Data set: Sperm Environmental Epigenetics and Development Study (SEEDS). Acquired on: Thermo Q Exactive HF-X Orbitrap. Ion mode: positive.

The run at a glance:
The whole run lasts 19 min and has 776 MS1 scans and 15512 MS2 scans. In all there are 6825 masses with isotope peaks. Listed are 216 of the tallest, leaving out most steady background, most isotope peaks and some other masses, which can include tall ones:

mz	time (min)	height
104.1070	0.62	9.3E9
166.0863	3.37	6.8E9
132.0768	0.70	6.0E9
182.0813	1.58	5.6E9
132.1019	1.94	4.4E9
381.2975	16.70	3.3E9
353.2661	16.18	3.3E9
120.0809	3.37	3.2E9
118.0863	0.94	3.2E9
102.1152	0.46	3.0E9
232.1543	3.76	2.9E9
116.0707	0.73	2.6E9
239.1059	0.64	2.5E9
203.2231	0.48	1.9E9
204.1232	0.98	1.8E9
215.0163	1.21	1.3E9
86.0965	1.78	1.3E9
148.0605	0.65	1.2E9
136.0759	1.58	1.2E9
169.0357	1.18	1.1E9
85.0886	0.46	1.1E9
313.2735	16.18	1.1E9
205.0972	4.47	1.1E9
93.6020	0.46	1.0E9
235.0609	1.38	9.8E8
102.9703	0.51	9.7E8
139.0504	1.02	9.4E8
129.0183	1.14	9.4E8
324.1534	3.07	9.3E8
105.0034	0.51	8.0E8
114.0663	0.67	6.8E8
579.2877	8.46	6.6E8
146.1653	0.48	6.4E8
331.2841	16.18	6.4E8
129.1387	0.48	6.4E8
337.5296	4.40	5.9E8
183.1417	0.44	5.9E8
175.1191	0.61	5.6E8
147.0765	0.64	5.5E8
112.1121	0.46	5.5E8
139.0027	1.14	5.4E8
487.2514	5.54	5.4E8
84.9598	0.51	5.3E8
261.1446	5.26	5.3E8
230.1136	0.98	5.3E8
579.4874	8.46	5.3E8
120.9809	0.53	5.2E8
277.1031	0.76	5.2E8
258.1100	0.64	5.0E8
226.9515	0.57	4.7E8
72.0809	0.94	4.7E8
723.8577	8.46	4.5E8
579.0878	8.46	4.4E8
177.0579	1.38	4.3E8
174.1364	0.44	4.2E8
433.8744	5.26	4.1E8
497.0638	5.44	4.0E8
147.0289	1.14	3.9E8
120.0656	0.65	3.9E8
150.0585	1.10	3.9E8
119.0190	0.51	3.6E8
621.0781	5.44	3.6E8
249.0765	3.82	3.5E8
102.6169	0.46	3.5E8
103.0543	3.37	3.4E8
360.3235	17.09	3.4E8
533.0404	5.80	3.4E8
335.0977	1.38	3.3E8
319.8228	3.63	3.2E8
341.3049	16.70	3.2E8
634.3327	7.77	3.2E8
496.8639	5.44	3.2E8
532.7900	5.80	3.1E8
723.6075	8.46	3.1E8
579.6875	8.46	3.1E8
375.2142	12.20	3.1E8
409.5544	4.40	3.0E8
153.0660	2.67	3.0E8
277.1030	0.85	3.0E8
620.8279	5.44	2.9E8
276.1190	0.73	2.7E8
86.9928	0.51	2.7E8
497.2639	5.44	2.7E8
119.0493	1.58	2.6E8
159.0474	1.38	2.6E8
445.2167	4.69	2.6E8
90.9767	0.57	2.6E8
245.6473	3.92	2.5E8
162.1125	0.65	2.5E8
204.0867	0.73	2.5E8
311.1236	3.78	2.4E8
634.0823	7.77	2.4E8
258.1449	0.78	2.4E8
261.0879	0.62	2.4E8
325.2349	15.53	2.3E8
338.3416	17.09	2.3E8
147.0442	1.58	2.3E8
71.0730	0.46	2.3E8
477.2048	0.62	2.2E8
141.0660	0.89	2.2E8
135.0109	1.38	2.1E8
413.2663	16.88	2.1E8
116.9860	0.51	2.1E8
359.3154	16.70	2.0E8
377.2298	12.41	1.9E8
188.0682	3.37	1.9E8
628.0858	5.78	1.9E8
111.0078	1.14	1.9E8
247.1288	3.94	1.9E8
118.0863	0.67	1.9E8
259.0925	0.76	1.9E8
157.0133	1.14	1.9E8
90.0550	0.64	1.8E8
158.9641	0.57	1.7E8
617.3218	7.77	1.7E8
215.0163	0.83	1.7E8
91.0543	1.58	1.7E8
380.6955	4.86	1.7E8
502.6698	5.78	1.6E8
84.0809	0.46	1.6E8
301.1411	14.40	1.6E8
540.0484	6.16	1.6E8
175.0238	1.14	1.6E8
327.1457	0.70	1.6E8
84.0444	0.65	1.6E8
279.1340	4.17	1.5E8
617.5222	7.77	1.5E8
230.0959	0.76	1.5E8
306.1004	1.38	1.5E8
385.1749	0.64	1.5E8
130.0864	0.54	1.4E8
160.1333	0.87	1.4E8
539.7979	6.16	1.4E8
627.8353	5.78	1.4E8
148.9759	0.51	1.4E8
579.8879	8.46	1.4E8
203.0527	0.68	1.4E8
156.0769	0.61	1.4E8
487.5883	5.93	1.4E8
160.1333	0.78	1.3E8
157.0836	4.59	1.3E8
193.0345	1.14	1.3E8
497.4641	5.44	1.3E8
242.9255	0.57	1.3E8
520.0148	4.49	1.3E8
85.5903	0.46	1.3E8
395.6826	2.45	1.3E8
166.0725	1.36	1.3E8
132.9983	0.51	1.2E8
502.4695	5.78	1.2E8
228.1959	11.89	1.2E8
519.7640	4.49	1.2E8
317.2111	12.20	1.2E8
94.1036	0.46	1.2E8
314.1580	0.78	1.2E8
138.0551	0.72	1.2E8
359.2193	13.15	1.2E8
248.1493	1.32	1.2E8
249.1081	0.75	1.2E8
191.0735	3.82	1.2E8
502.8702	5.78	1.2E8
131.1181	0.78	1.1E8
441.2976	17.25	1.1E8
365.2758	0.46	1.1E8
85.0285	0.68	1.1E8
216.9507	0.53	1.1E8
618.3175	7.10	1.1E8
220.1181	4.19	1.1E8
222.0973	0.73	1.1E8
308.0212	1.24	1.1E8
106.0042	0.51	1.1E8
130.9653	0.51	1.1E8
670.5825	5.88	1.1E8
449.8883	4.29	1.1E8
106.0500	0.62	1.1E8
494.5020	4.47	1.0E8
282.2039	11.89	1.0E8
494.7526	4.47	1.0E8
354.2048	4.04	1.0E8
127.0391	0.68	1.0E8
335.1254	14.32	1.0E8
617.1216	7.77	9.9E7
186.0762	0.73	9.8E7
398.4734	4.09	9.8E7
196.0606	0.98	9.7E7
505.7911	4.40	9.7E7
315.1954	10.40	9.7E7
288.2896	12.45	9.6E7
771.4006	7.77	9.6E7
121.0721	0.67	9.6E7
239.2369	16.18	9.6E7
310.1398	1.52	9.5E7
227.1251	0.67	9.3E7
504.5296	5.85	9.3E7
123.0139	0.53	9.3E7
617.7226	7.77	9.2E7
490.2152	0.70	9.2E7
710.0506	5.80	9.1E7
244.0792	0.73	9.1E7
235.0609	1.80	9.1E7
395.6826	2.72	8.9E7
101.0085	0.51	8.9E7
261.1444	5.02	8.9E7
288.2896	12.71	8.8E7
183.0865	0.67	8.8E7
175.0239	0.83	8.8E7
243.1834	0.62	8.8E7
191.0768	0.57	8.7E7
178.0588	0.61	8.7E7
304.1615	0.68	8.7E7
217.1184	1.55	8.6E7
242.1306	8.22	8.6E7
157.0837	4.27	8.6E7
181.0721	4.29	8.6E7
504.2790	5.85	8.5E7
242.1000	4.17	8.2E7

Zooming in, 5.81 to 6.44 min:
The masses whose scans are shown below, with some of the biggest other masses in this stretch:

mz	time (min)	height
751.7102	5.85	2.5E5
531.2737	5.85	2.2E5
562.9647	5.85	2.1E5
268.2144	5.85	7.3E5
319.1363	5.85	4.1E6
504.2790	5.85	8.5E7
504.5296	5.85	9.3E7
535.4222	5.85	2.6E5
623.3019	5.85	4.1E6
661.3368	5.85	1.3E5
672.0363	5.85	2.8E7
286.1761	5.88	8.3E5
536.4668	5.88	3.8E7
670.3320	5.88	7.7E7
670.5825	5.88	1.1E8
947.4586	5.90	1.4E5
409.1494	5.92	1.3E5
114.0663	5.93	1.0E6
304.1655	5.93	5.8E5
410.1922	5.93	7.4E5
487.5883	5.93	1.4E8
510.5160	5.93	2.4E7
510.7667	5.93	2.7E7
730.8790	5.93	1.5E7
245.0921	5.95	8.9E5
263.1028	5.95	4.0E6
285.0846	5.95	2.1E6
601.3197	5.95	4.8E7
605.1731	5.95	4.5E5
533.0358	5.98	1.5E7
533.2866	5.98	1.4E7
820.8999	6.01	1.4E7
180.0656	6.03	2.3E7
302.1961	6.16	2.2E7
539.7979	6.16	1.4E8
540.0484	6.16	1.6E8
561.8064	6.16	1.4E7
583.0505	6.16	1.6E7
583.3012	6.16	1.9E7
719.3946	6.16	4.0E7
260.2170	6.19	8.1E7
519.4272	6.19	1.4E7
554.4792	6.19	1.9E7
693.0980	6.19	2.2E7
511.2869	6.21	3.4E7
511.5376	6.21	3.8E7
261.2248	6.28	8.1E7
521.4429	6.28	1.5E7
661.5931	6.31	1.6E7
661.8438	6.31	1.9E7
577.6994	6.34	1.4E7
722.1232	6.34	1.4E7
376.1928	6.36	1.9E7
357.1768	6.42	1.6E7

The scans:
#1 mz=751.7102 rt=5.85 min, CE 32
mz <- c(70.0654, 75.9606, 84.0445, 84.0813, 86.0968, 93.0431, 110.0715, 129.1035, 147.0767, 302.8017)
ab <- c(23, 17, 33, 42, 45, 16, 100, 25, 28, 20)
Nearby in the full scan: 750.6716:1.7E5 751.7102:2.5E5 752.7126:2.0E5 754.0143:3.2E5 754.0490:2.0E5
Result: Small ions: 147.0767 C5H11N2O3+, 110.0715 C5H8N3+, 86.0968 C5H12N+, 84.0813 C5H10N+, 84.0445 C4H6NO+, 70.0654 C4H8N+. Commonly read as 110.0715 (histidine immonium), 86.0968 (leucine or isoleucine immonium), 84.0813 (lysine or pipecolate immonium), though other structures fit.

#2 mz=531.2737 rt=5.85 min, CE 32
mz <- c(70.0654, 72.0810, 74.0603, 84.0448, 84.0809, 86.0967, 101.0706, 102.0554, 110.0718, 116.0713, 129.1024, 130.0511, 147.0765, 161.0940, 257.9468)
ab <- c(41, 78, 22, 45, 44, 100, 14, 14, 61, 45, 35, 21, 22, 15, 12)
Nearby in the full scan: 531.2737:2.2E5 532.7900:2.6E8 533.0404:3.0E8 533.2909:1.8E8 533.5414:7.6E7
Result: Small ions: 147.0765 C5H11N2O3+, 129.1024 C6H13N2O+, 110.0718 C5H8N3+, 102.0554 C4H8NO2+, 101.0706 C4H9N2O+, 86.0967 C5H12N+, 84.0809 C5H10N+, 84.0448 C4H6NO+, 74.0603 C3H8NO+, 72.0810 C4H10N+, 70.0654 C4H8N+. Commonly read as 110.0718 (histidine immonium), 86.0967 (leucine or isoleucine immonium), 84.0809 (lysine or pipecolate immonium), though other structures fit. The spectrum may be mixed.

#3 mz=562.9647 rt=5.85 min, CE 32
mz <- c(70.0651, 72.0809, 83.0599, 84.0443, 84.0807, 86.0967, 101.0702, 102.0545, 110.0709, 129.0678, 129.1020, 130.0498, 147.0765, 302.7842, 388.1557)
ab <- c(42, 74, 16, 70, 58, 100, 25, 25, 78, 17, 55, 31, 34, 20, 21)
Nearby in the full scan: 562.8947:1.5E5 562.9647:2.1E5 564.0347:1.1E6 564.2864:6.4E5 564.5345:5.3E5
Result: Small ions: 147.0765 C5H11N2O3+, 130.0498 C5H8NO3+, 129.1020 C6H13N2O+, 110.0709 C5H8N3+, 86.0967 C5H12N+, 84.0807 C5H10N+, 84.0443 C4H6NO+, 72.0809 C4H10N+, 70.0651 C4H8N+. Commonly read as 110.0709 (histidine immonium), 86.0967 (leucine or isoleucine immonium), 84.0807 (lysine or pipecolate immonium), though other structures fit.

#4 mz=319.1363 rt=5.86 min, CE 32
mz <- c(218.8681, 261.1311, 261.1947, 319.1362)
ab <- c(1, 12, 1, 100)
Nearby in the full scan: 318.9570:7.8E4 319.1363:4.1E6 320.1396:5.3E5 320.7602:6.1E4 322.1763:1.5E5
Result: Ion formula C12H24NaO8+; adduct and structure open.
Peaks: 261.1311 = C10H22NaO6+ loss of C2H2O2; 319.1362 = C12H24NaO8+ (precursor)

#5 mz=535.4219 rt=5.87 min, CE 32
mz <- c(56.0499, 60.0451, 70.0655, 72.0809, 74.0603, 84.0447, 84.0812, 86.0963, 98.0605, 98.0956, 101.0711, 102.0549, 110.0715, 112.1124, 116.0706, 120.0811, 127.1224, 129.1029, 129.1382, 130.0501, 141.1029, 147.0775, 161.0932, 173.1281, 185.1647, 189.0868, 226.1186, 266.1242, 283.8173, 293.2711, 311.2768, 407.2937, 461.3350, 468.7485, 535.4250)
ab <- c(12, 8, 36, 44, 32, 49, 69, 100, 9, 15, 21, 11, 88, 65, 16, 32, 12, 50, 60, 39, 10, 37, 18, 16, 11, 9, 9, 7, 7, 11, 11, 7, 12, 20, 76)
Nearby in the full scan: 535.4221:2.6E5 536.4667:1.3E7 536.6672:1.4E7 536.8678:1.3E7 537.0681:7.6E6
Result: Small ions: 130.0501 C5H8NO3+, 129.1029 C6H13N2O+, 120.0811 C8H10N+, 116.0706 C5H10NO2+, 112.1124 C7H14N+, 110.0715 C5H8N3+, 102.0549 C4H8NO2+, 101.0711 C4H9N2O+, 98.0605 C5H8NO+, 86.0963 C5H12N+, 84.0812 C5H10N+, 84.0447 C4H6NO+, 74.0603 C3H8NO+, 72.0809 C4H10N+, 70.0655 C4H8N+, 56.0499 C3H6N+. Commonly read as 120.0811 (phenylalanine immonium), 110.0715 (histidine immonium), 86.0963 (leucine or isoleucine immonium), though other structures fit. Ranked ion formulas (unconfirmed): C30H55N4O4+ 0.44. The spectrum may be mixed.

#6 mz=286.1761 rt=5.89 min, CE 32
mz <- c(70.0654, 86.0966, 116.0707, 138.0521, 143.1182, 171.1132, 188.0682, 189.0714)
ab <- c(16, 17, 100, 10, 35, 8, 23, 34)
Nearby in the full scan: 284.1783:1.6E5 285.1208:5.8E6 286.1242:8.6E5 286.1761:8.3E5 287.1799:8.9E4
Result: C13H24N3O4+; most likely C13H23N3O4 as [M+H]+. No structure assigned.
Peaks: 70.0654 = C4H8N+; 86.0966 = C5H12N+; 116.0707 = C5H10NO2+ loss of C8H14N2O2; 143.1182 = C7H15N2O+ loss of C6H9NO3; 171.1132 = C8H15N2O2+ loss of C5H9NO2
Ranked candidates for C13H23N3O4 [M+H]+: Gly-Ile-Pro, CCC(C)C(NC(=O)CN)C(=O)N1CCCC1C(=O)O, p=0.07; Gly-Leu-Pro, CC(C)CC(NC(=O)CN)C(=O)N1CCCC1C(=O)O, p=0.06; CC(C)CC(N)C(=O)NCC(=O)N1CCCC1C(=O)O, p=0.05; other, p=0.82

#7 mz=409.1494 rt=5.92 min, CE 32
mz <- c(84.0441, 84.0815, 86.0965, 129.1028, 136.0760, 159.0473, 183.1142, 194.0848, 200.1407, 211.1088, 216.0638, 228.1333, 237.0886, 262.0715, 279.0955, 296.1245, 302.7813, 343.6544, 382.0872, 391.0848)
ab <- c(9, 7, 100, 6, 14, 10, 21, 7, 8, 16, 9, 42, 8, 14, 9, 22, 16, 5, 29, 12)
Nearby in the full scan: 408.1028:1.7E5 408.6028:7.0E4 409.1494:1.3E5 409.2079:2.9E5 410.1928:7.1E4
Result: Small ions: 136.0760 C8H10NO+, 129.1028 C6H13N2O+, 86.0965 C5H12N+, 84.0441 C4H6NO+. Commonly read as 86.0965 (leucine or isoleucine immonium), though other structures fit. The spectrum may be mixed.

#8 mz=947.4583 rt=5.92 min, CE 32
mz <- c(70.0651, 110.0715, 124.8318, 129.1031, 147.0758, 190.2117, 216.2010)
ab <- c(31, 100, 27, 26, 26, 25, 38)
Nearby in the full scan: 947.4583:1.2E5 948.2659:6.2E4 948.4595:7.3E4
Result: Small ions: 110.0715 C5H8N3+, 70.0651 C4H8N+. Commonly read as 110.0715 (histidine immonium), 70.0651 (proline immonium), though other structures fit.

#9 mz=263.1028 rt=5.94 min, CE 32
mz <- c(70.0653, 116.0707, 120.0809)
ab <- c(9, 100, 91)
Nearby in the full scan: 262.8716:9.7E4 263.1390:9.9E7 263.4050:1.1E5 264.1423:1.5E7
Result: Ion formula probably C13H15N2O4+. The spectrum may be mixed.
Peaks: 70.0653 = C4H8N+ loss of C9H7NO4; 116.0707 = C5H10NO2+ loss of C8H5NO2; 120.0809 = C8H10N+ loss of C5H5NO4
Ranked candidates for C13H14N2O4 [M+H]+: O=C(O)CC1NC(=O)C(Cc2ccccc2)NC1=O, p=0.07; 6-amino-3-benzyl-1,4-oxazocane-2,5,8-trione, NC1CC(=O)OC(=O)C(Cc2ccccc2)NC1=O, p=0.04; other, p=0.89

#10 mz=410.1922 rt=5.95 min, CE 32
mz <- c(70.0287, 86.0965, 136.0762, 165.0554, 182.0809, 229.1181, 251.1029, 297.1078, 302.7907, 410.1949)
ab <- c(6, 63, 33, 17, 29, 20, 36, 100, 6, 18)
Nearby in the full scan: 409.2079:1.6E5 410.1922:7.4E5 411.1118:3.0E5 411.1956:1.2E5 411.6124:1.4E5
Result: C19H28N3O7+; most likely C19H27N3O7 as [M+H]+. No structure assigned.
Peaks: 70.0287 = C3H4NO+; 86.0965 = C5H12N+; 136.0762 = C8H10NO+; 165.0554 = C9H9O3+; 182.0809 = C9H12NO3+; 229.1181 = C10H17N2O4+ loss of C9H11NO3; 251.1029 = C12H15N2O4+ loss of C7H13NO3; 297.1078 = C13H17N2O6+ loss of C6H11NO; 410.1949 = C19H28N3O7+ (precursor)

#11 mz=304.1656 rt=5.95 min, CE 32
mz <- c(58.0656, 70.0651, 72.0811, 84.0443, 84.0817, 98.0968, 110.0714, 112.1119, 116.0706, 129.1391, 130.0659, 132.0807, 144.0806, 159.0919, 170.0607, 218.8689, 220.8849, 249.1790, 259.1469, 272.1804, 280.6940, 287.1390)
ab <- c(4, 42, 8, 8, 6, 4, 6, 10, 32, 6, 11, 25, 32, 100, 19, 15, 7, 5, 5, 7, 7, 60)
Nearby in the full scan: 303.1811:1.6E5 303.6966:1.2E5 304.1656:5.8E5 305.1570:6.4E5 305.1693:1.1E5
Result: Likely tryptophylvaline, CC(C)C(NC(=O)C(N)Cc1c[nH]c2ccccc12)C(=O)O or a close isomer (C16H21N3O3, [M+H]+).
Peaks: 58.0656 = C3H8N+; 70.0651 = C4H8N+; 72.0811 = C4H10N+; 84.0443 = C4H6NO+; 84.0817 = C5H10N+; 98.0968 = C6H12N+; 110.0714 = C5H8N3+ loss of C11H14O3; 112.1119 = C7H14N+ loss of C9H8N2O3; 116.0706 = C5H10NO2+ loss of C11H12N2O; 129.1391 = C7H17N2+ loss of C9H5NO3; 130.0659 = C9H8N+ loss of C7H14N2O3; 132.0807 = C9H10N+ loss of C7H12N2O3; 144.0806 = C10H10N+ loss of C6H12N2O3; 159.0919 = C10H11N2+ loss of C6H11NO3; 170.0607 = C11H8NO+ loss of C5H14N2O2; 287.1390 = C16H19N2O3+ loss of NH3

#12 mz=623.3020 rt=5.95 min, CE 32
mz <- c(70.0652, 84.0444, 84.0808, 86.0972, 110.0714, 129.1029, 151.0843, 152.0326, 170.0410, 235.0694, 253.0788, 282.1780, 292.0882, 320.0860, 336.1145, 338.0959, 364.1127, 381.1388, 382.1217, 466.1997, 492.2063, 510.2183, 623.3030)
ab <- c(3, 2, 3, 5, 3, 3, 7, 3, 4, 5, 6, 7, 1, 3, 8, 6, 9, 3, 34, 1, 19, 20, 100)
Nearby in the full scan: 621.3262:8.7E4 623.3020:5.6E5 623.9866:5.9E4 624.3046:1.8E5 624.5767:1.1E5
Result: C26H44N6NaO10+; most likely C26H44N6O10 as [M+Na]+. No structure assigned.
Peaks: 70.0652 = C4H8N+; 84.0444 = C4H6NO+; 84.0808 = C5H10N+; 86.0972 = C5H12N+; 110.0714 = C5H8N3+; 129.1029 = C6H13N2O+; 151.0843 = C6H12N2NaO+; 152.0326 = C5H7NNaO3+; 235.0694 = C9H12N2NaO4+; 253.0788 = C6H13N4O7+; 282.1780 = C9H24N5O5+; 320.0860 = C12H15N3NaO6+; 364.1127 = C14H19N3NaO7+; 381.1388 = C14H22N4NaO7+; 492.2063 = C20H31N5NaO8+ loss of C6H13NO2; 510.2183 = C20H33N5NaO9+ loss of C6H11NO; 623.3030 = C26H44N6NaO10+ (precursor)

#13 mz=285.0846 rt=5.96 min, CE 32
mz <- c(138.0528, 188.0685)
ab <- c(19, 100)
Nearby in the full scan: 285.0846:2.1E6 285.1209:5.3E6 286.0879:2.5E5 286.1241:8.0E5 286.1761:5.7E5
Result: C10H18KN2O5+; most likely C10H18N2O5 as [M+K]+. No structure assigned. Another ion of the same compound would help confirm this. The spectrum may be mixed.
Peaks: 188.0685 = C6H15KNO3+ loss of C4H3NO2

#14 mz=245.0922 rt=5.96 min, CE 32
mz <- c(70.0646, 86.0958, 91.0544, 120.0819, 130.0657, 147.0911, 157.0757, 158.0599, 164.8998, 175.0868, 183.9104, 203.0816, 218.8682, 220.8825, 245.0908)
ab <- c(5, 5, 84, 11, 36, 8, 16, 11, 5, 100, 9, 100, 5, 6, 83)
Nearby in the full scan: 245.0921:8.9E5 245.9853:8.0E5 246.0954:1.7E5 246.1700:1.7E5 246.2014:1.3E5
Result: Neutral losses: C2H2O to 203.0816. Ranked ion formulas (unconfirmed): C13H13N2O3+ 0.91. If right, neutral C13H12N2O3, [M+H]+. Assuming C13H13N2O3+: peaks explained: 203.0816 C11H11N2O2+, 175.0868 C10H11N2O+, 158.0599 C10H8NO+, 157.0757 C10H9N2+, 147.0911 C9H11N2+, 130.0657 C9H8N+, 91.0544 C7H7+, 70.0646 C4H8N+.

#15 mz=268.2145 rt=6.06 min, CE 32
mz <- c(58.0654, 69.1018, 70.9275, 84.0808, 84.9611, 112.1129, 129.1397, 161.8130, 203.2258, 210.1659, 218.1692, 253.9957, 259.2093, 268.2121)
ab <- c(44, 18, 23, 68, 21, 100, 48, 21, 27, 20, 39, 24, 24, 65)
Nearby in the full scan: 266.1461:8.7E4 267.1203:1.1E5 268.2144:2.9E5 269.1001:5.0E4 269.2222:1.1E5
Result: Small ions: 58.0654 C3H8N+.

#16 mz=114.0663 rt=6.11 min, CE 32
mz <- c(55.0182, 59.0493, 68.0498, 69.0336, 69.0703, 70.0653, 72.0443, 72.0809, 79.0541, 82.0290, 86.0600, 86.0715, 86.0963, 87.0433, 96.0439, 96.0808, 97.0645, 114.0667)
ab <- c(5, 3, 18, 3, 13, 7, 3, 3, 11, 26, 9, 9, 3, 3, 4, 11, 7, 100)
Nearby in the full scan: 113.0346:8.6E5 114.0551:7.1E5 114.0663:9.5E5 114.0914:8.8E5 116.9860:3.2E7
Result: Ion formula C4H8N3O+; adduct and structure open. The spectrum may be mixed.

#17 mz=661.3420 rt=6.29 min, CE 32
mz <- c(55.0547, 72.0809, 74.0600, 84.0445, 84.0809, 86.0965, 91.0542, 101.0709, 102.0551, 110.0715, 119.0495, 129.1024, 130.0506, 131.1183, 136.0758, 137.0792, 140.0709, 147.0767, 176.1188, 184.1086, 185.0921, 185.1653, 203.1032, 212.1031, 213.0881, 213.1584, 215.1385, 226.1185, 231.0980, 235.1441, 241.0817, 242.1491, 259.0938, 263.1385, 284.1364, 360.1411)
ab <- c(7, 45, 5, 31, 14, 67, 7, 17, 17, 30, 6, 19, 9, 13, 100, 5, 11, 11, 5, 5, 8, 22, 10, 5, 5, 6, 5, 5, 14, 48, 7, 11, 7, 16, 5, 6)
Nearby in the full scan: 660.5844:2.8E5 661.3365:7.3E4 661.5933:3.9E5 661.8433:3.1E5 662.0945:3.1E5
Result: Small ions: 147.0767 C5H11N2O3+, 140.0709 C7H10NO2+, 136.0758 C8H10NO+, 131.1183 C6H15N2O+, 129.1024 C6H13N2O+, 110.0715 C5H8N3+, 102.0551 C4H8NO2+, 101.0709 C4H9N2O+, 91.0542 C7H7+, 86.0965 C5H12N+, 84.0809 C5H10N+, 84.0445 C4H6NO+, 74.0600 C3H8NO+, 72.0809 C4H10N+, 55.0547 C4H7+. Commonly read as 136.0758 (tyrosine immonium), 110.0715 (histidine immonium), 86.0965 (leucine or isoleucine immonium), though other structures fit. The spectrum may be mixed.

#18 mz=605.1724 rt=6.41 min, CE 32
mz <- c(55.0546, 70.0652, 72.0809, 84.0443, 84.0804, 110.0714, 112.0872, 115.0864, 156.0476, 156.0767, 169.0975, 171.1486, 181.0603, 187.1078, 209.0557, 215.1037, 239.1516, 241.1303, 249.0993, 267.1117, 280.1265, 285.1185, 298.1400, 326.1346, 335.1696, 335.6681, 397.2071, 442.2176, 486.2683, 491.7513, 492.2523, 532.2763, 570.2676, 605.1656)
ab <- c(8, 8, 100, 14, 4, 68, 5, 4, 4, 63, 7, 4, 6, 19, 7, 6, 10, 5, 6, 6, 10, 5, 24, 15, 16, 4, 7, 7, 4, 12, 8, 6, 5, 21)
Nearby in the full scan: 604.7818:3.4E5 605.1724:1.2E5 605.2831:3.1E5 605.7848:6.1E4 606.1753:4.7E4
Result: Small ions: 169.0975 C8H13N2O2+, 156.0767 C6H10N3O2+, 112.0872 C5H10N3+, 110.0714 C5H8N3+, 84.0443 C4H6NO+, 72.0809 C4H10N+, 70.0652 C4H8N+, 55.0546 C4H7+. Commonly read as 110.0714 (histidine immonium), though other structures fit. Ranked ion formulas (unconfirmed): C26H29N4O13+ 0.24. The spectrum may be mixed.

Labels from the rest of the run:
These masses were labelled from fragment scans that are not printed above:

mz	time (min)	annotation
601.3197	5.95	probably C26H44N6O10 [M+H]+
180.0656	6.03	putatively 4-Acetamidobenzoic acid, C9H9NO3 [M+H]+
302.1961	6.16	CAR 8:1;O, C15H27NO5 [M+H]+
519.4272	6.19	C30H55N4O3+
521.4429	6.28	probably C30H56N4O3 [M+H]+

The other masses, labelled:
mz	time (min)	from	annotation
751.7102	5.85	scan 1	unlabelled
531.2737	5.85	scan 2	unlabelled
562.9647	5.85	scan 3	unlabelled
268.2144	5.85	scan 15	unlabelled
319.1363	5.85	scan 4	C12H24NaO8+
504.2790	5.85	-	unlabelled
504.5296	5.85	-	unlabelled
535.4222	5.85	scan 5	unlabelled
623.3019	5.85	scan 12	probably C26H44N6O10 [M+Na]+
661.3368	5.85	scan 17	unlabelled
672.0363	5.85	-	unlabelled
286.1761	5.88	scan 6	probably C13H23N3O4 [M+H]+
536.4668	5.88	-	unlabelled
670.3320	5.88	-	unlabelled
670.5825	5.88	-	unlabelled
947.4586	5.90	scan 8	unlabelled
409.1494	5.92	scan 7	unlabelled
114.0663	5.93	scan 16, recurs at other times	probably C4H8N3O+ (the spectrum may be mixed) (perhaps background, or a peak's tail)
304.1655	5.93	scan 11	likely tryptophylvaline or an isomer, C16H21N3O3 [M+H]+
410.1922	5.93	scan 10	probably C19H27N3O7 [M+H]+
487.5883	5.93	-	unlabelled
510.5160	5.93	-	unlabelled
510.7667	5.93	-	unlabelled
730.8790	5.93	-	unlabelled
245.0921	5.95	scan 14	unlabelled
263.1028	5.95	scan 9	tentatively C13H15N2O4+ (the spectrum may be mixed)
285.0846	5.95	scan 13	probably C10H18N2O5 [M+K]+ (the spectrum may be mixed)
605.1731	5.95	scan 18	unlabelled
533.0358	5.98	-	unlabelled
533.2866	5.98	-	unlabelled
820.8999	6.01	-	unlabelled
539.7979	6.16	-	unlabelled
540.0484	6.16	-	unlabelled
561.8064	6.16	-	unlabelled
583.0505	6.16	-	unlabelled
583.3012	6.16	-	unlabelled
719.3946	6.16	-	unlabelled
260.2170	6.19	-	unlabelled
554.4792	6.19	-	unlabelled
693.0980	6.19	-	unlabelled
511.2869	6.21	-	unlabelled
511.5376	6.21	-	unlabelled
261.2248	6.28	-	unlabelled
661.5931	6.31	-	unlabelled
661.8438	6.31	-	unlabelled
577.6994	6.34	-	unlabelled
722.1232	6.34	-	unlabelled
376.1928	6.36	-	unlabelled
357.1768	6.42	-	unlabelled